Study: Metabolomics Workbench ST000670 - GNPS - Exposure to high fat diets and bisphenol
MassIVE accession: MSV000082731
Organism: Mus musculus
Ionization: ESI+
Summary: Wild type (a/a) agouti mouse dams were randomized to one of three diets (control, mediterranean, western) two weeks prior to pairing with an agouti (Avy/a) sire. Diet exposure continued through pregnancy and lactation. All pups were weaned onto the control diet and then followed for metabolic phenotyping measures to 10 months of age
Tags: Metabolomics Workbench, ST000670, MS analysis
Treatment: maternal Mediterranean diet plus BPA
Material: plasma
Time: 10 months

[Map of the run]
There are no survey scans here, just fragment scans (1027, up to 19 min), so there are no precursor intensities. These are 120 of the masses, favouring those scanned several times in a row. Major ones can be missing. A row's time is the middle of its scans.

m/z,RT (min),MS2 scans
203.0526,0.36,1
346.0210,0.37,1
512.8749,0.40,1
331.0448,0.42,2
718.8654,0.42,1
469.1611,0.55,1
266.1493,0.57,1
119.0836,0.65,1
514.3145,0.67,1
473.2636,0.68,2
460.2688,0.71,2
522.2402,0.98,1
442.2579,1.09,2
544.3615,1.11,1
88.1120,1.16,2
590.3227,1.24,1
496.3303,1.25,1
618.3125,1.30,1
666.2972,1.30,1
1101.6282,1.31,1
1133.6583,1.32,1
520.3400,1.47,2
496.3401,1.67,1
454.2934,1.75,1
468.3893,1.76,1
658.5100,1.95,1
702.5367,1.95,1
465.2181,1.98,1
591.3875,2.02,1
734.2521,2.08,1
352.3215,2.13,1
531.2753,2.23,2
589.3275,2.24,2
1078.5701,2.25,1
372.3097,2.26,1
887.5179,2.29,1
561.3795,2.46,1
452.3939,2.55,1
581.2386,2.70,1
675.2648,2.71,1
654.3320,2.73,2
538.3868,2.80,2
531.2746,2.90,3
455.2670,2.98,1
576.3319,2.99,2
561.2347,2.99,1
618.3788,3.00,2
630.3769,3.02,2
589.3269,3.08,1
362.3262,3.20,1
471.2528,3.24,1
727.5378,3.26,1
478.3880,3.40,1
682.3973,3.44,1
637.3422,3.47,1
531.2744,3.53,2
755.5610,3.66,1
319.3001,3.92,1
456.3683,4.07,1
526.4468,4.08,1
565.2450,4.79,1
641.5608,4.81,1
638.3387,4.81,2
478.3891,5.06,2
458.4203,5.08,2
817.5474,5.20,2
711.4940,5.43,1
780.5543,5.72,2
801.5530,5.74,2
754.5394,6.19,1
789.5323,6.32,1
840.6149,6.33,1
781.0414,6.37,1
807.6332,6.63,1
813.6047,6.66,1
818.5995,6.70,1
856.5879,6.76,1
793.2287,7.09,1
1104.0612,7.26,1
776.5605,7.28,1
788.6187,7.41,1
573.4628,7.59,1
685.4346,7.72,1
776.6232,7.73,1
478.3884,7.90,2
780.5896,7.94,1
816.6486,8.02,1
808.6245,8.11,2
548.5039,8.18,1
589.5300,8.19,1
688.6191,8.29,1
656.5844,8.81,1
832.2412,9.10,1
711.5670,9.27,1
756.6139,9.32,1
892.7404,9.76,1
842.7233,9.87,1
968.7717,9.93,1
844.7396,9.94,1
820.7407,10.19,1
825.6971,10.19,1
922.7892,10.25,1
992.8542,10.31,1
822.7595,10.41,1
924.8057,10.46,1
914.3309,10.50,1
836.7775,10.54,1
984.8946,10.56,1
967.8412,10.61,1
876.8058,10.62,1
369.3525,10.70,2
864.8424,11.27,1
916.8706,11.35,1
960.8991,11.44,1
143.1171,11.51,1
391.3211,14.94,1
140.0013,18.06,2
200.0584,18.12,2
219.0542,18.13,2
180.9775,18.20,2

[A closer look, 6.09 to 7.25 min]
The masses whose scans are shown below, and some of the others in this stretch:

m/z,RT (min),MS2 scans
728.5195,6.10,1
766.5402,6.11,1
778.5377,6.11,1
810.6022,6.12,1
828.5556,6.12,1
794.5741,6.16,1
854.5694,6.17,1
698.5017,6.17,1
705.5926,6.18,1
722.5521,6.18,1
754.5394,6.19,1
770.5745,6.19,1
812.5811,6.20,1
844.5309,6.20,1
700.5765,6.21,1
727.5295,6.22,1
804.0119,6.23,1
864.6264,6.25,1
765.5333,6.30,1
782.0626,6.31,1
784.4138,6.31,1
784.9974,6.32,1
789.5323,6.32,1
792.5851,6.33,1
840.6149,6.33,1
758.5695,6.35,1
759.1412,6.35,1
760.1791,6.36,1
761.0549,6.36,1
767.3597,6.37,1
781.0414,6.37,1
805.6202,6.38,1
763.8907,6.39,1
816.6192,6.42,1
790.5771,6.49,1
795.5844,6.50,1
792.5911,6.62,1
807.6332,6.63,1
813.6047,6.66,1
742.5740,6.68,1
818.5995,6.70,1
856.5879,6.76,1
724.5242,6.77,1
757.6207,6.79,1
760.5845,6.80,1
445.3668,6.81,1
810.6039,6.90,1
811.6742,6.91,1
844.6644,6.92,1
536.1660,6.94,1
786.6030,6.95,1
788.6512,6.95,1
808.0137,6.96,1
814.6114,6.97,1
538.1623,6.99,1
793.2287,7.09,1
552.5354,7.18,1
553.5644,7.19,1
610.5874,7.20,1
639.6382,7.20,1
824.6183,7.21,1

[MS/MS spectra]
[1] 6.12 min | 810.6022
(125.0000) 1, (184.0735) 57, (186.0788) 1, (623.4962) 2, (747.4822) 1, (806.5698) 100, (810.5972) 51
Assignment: PC 38:4, C46H84NO8P, [M+H]+; phosphatidylcholine by its class-specific fragments.
Fragment ions: 810.5972 precursor; 184.0735 C5H15NO4P+

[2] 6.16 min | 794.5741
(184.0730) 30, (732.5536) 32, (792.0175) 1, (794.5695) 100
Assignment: Best ion formula, uncertain: C45H81NO8P+.

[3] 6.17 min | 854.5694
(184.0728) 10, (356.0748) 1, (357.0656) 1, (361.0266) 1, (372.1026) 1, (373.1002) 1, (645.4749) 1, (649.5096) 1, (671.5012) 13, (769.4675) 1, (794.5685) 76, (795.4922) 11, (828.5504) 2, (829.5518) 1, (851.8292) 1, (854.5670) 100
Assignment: Comes out with scan 1, and together they fit one molecule, C46H84NO8P, as [M+H]+ there and [M+2Na-H]+ here. Without that clue: Likely formula C48H82NO8P ([M+Na]+, ion C48H82NNaO8P+). Class: Glycerophospholipids.
Fragment ions: 854.5670 precursor; 795.4922 C45H73NaO8P+

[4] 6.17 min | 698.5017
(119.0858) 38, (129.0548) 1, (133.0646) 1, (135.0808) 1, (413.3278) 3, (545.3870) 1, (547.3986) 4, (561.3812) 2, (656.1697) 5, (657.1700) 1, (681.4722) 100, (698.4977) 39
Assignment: Best ion formula, uncertain: C42H68NO7+.
Fragment ions: 698.4977 precursor; 681.4722 C42H65O7+; 547.3986 C33H55O6+; 119.0858 C9H11+
Chance of each structure for C42H64O7 [M+NH4]+: CCCCCCCCCCCCCCCCCC(=O)OCC(O)C1OC(c2ccc(C)c(C)c2)OC2COC(c3ccc(C)c(C)c3)OC21, p=0.14; something else, p=0.86

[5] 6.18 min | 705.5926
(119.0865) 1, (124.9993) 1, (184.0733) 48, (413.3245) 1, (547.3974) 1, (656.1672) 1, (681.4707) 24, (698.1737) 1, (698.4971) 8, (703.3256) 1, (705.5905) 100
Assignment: Fragments are those of a sphingomyelin. Mass fits SM 34:0;O2, C39H81N2O6P, as [M+H]+.
Fragment ions: 705.5905 precursor; 184.0733 C5H15NO4P+

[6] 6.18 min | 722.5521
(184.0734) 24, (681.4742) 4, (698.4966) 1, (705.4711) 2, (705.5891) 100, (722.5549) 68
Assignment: The ion is C40H77NNaO8+. This ion alone may not settle the call. Much of the strong signal is not assigned to this ion.

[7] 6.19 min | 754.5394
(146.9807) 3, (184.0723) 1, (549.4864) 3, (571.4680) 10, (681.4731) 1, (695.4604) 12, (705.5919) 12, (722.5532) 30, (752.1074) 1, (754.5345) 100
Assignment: Best ion formula, uncertain: C40H78NNaO8P+.

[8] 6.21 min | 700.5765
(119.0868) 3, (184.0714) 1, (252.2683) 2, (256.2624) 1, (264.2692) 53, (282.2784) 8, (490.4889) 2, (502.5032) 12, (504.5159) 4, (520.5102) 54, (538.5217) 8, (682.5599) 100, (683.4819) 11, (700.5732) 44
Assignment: Level 3: HexCer 18:1;O2/16:0 | C40H77NO8 | [M+H]+.
Fragment ions: 700.5732 precursor; 682.5599 C40H76NO7+; 538.5217 C34H68NO3+; 520.5102 C34H66NO2+; 282.2784 C18H36NO+; 264.2692 C18H34N+

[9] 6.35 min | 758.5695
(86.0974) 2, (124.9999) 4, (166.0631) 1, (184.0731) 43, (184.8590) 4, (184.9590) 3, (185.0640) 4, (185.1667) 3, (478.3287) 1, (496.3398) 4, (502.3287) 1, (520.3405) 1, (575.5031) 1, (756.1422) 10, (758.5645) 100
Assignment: Level 3: PC 34:2 | C42H80NO8P | [M+H]+.
Fragment ions: 758.5645 precursor; 496.3398 C24H51NO7P+; 184.0731 C5H15NO4P+; 124.9999 C2H6O4P+

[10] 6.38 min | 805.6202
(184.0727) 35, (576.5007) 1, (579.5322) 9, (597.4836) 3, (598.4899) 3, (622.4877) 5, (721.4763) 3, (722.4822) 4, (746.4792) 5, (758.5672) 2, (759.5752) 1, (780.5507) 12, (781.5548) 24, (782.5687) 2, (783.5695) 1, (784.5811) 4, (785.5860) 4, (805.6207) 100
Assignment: Best ion formula, uncertain: C47H86N2O6P+.

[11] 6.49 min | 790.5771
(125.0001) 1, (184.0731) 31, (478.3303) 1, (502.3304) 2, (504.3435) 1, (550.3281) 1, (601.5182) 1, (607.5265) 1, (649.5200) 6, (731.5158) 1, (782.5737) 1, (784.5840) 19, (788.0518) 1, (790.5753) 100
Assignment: ether phosphatidylcholine; PC O-38:7; C46H80NO7P; [M+H]+.
Fragment ions: 790.5753 precursor; 502.3304 C26H49NO6P+; 184.0731 C5H15NO4P+

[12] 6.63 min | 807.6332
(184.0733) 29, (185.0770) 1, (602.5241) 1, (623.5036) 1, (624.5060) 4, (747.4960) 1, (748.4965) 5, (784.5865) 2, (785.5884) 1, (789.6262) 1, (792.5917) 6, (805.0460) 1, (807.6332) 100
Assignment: Likely formula C47H87N2O6P ([M+H]+, ion C47H88N2O6P+). A better scan would help confirm this.
Fragment ions: 807.6332 precursor; 184.0733 C5H15NO4P+

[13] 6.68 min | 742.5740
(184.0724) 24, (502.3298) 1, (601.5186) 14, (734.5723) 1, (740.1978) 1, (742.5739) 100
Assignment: [M+H]+ of PC O-34:3, C42H80NO7P (rule-based lipid annotation). Only the total of carbons and double bonds is known.
Fragment ions: 742.5739 precursor; 601.5186 C39H69O4+; 184.0724 C5H15NO4P+

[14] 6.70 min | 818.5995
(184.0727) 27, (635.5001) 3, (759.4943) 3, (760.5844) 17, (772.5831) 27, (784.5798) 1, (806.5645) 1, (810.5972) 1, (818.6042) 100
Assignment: Best ion formula, uncertain: C48H85NO7P+. A better scan would help confirm this.
Fragment ions: 818.6042 precursor; 184.0727 C5H15NO4P+

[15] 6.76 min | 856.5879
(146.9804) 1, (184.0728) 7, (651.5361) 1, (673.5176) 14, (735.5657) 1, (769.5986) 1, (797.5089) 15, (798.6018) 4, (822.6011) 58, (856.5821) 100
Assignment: Best ion formula, uncertain: C48H84NNaO8P+.

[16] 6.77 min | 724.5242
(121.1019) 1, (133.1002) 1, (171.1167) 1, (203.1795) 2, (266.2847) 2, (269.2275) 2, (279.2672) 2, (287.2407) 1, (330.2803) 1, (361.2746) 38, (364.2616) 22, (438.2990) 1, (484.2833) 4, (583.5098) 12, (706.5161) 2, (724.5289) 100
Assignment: A weak lead: PE O-36:5, C41H74NO7P, [M+H]+.
Fragment ions: 724.5289 precursor; 706.5161 C41H73NO6P+; 583.5098 C39H67O3+; 484.2833 C25H43NO6P+; 361.2746 C23H37O3+; 279.2672 C19H35O+; 269.2275 C20H29+; 266.2847 C18H36N+; 203.1795 C15H23+

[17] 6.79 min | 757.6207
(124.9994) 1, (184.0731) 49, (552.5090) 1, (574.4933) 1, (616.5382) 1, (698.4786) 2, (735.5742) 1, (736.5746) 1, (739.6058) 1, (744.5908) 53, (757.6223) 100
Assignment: Lipid: SM 38:2;O2 (C43H85N2O6P, [M+H]+).
Fragment ions: 757.6223 precursor; 184.0731 C5H15NO4P+

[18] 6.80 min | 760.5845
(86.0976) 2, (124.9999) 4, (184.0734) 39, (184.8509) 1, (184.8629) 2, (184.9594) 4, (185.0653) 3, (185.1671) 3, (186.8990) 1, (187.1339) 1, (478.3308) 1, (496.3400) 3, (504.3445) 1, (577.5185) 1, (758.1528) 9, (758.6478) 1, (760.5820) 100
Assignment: Level 3: PC 34:1 | C42H82NO8P | [M+H]+.
Fragment ions: 760.5820 precursor; 496.3400 C24H51NO7P+; 184.0734 C5H15NO4P+; 124.9999 C2H6O4P+

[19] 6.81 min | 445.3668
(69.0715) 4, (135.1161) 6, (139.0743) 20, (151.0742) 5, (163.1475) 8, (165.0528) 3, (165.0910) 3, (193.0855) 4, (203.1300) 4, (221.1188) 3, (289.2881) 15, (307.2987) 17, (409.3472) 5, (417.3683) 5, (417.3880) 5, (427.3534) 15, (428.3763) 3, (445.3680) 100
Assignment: The ion is C29H49O3+.
Fragment ions: 445.3680 precursor; 427.3534 C29H47O2+; 409.3472 C29H45O+; 307.2987 C21H39O+; 289.2881 C21H37+; 221.1188 C13H17O3+; 193.0855 C11H13O3+; 165.0910 C10H13O2+; 163.1475 C12H19+; 151.0742 C9H11O2+; 139.0743 C8H11O2+; 135.1161 C10H15+

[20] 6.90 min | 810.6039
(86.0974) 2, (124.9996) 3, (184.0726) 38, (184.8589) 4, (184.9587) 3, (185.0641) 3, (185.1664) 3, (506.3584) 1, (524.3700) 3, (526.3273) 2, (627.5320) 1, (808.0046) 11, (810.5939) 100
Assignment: [M+H]+ of PC 38:4, C46H84NO8P (rule-based lipid annotation).
Fragment ions: 810.5939 precursor; 524.3700 C26H55NO7P+; 184.0726 C5H15NO4P+; 124.9996 C2H6O4P+

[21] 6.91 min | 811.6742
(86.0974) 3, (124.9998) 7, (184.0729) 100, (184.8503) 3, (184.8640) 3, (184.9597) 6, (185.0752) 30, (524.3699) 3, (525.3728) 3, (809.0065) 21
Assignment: SM 42:3;O2, C47H91N2O6P, [M+H]+; sphingomyelin by its class-specific fragments.
Fragment ions: 184.0729 C5H15NO4P+; 124.9998 C2H6O4P+

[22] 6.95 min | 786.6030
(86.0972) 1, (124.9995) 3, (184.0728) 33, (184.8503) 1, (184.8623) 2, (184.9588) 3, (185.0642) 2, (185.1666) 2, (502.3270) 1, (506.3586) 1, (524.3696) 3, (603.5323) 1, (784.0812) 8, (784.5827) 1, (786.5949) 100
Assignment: Lipid: PC 36:2 (C44H84NO8P, [M+H]+).
Fragment ions: 786.5949 precursor; 524.3696 C26H55NO7P+; 184.0728 C5H15NO4P+; 124.9995 C2H6O4P+

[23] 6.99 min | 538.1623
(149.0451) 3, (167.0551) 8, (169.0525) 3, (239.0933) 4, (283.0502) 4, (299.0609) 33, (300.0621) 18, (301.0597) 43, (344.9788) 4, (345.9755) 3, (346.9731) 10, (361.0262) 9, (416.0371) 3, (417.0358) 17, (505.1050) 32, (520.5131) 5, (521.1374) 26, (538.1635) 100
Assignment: Likely siloxane background ion. A better scan would help confirm this.

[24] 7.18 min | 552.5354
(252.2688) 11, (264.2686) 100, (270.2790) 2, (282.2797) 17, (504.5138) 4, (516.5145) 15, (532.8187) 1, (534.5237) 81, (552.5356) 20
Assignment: Cer 18:1;O2/17:0, C35H69NO3, [M+H]+; ceramide by its class-specific fragments.
Fragment ions: 552.5356 precursor; 534.5237 C35H68NO2+; 516.5145 C35H66NO+; 504.5138 C34H66NO+; 282.2797 C18H36NO+; 264.2686 C18H34N+; 252.2688 C17H34N+

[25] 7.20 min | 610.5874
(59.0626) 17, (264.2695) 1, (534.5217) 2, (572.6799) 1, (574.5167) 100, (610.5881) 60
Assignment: Likely inorganic or metal-containing ion.

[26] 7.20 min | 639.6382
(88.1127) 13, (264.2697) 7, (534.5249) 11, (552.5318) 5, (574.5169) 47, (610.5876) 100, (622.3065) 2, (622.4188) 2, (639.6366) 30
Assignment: Likely inorganic or metal-containing ion.

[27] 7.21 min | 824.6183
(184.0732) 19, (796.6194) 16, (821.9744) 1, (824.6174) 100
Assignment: Likely formula C47H86NO8P ([M+H]+, ion C47H87NO8P+). Class: Glycerophospholipids.
Fragment ions: 824.6174 precursor; 796.6194 C46H87NO7P+; 184.0732 C5H15NO4P+

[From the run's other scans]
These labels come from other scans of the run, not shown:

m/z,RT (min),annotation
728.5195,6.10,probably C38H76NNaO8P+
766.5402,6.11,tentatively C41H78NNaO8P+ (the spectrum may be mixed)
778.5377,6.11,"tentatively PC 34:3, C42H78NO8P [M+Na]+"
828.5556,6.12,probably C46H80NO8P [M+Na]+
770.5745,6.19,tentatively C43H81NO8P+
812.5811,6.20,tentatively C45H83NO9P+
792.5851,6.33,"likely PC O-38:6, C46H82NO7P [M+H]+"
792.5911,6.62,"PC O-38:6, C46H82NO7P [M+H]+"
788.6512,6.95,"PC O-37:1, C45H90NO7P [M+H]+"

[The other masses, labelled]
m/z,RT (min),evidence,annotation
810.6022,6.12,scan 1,"PC 38:4, C46H84NO8P [M+H]+"
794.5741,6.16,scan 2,tentatively C45H81NO8P+
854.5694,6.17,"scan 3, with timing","probably C48H82NO8P [M+Na]+, though it may just be [M+2Na-H]+ of the molecule that gives 810.6022 (PC 38:4)"
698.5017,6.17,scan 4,tentatively C42H68NO7+
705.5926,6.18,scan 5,"SM 34:0;O2, C39H81N2O6P [M+H]+"
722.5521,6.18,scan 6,probably C40H77NNaO8+ (the spectrum may be mixed)
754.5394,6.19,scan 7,tentatively C40H78NNaO8P+
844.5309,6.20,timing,probably [M+K]+ of the molecule that gives 828.5556 (C46H80NO8P)
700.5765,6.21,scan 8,"HexCer 18:1;O2/16:0, C40H77NO8 [M+H]+"
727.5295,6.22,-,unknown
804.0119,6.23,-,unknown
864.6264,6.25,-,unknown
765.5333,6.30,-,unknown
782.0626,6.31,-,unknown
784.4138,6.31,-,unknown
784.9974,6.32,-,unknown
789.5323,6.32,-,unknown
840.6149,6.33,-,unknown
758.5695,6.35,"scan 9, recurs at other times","PC 34:2, C42H80NO8P [M+H]+ (perhaps background, or a peak's tail)"
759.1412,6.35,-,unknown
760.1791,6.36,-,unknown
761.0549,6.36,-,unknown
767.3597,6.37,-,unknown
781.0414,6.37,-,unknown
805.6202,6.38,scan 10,tentatively C47H86N2O6P+
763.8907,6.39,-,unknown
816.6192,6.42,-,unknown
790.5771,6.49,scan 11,"PC O-38:7, C46H80NO7P [M+H]+"
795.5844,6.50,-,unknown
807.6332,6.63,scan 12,probably C47H87N2O6P [M+H]+
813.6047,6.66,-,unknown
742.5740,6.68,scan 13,"PC O-34:3, C42H80NO7P [M+H]+"
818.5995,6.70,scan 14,tentatively C48H85NO7P+
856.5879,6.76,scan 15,tentatively C48H84NNaO8P+
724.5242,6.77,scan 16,"tentatively PE O-36:5, C41H74NO7P [M+H]+"
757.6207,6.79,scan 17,"SM 38:2;O2, C43H85N2O6P [M+H]+"
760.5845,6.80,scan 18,"PC 34:1, C42H82NO8P [M+H]+"
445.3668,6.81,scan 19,C29H49O3+
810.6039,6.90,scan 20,"PC 38:4, C46H84NO8P [M+H]+"
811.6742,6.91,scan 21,"SM 42:3;O2, C47H91N2O6P [M+H]+"
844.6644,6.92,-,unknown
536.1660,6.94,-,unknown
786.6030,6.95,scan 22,"PC 36:2, C44H84NO8P [M+H]+"
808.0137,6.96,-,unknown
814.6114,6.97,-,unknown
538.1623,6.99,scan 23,probably a siloxane background ion
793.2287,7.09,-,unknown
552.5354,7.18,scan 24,"Cer 18:1;O2/17:0, C35H69NO3 [M+H]+"
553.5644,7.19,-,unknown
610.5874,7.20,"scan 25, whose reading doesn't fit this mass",unknown
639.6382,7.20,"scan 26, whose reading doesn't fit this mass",unknown
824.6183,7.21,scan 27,probably C47H86NO8P [M+H]+

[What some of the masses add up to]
- At 6.12 min, 2 masses probably come from one molecule, C46H80NO8P: 828.5556 [M+Na]+ and 844.5309 [M+K]+.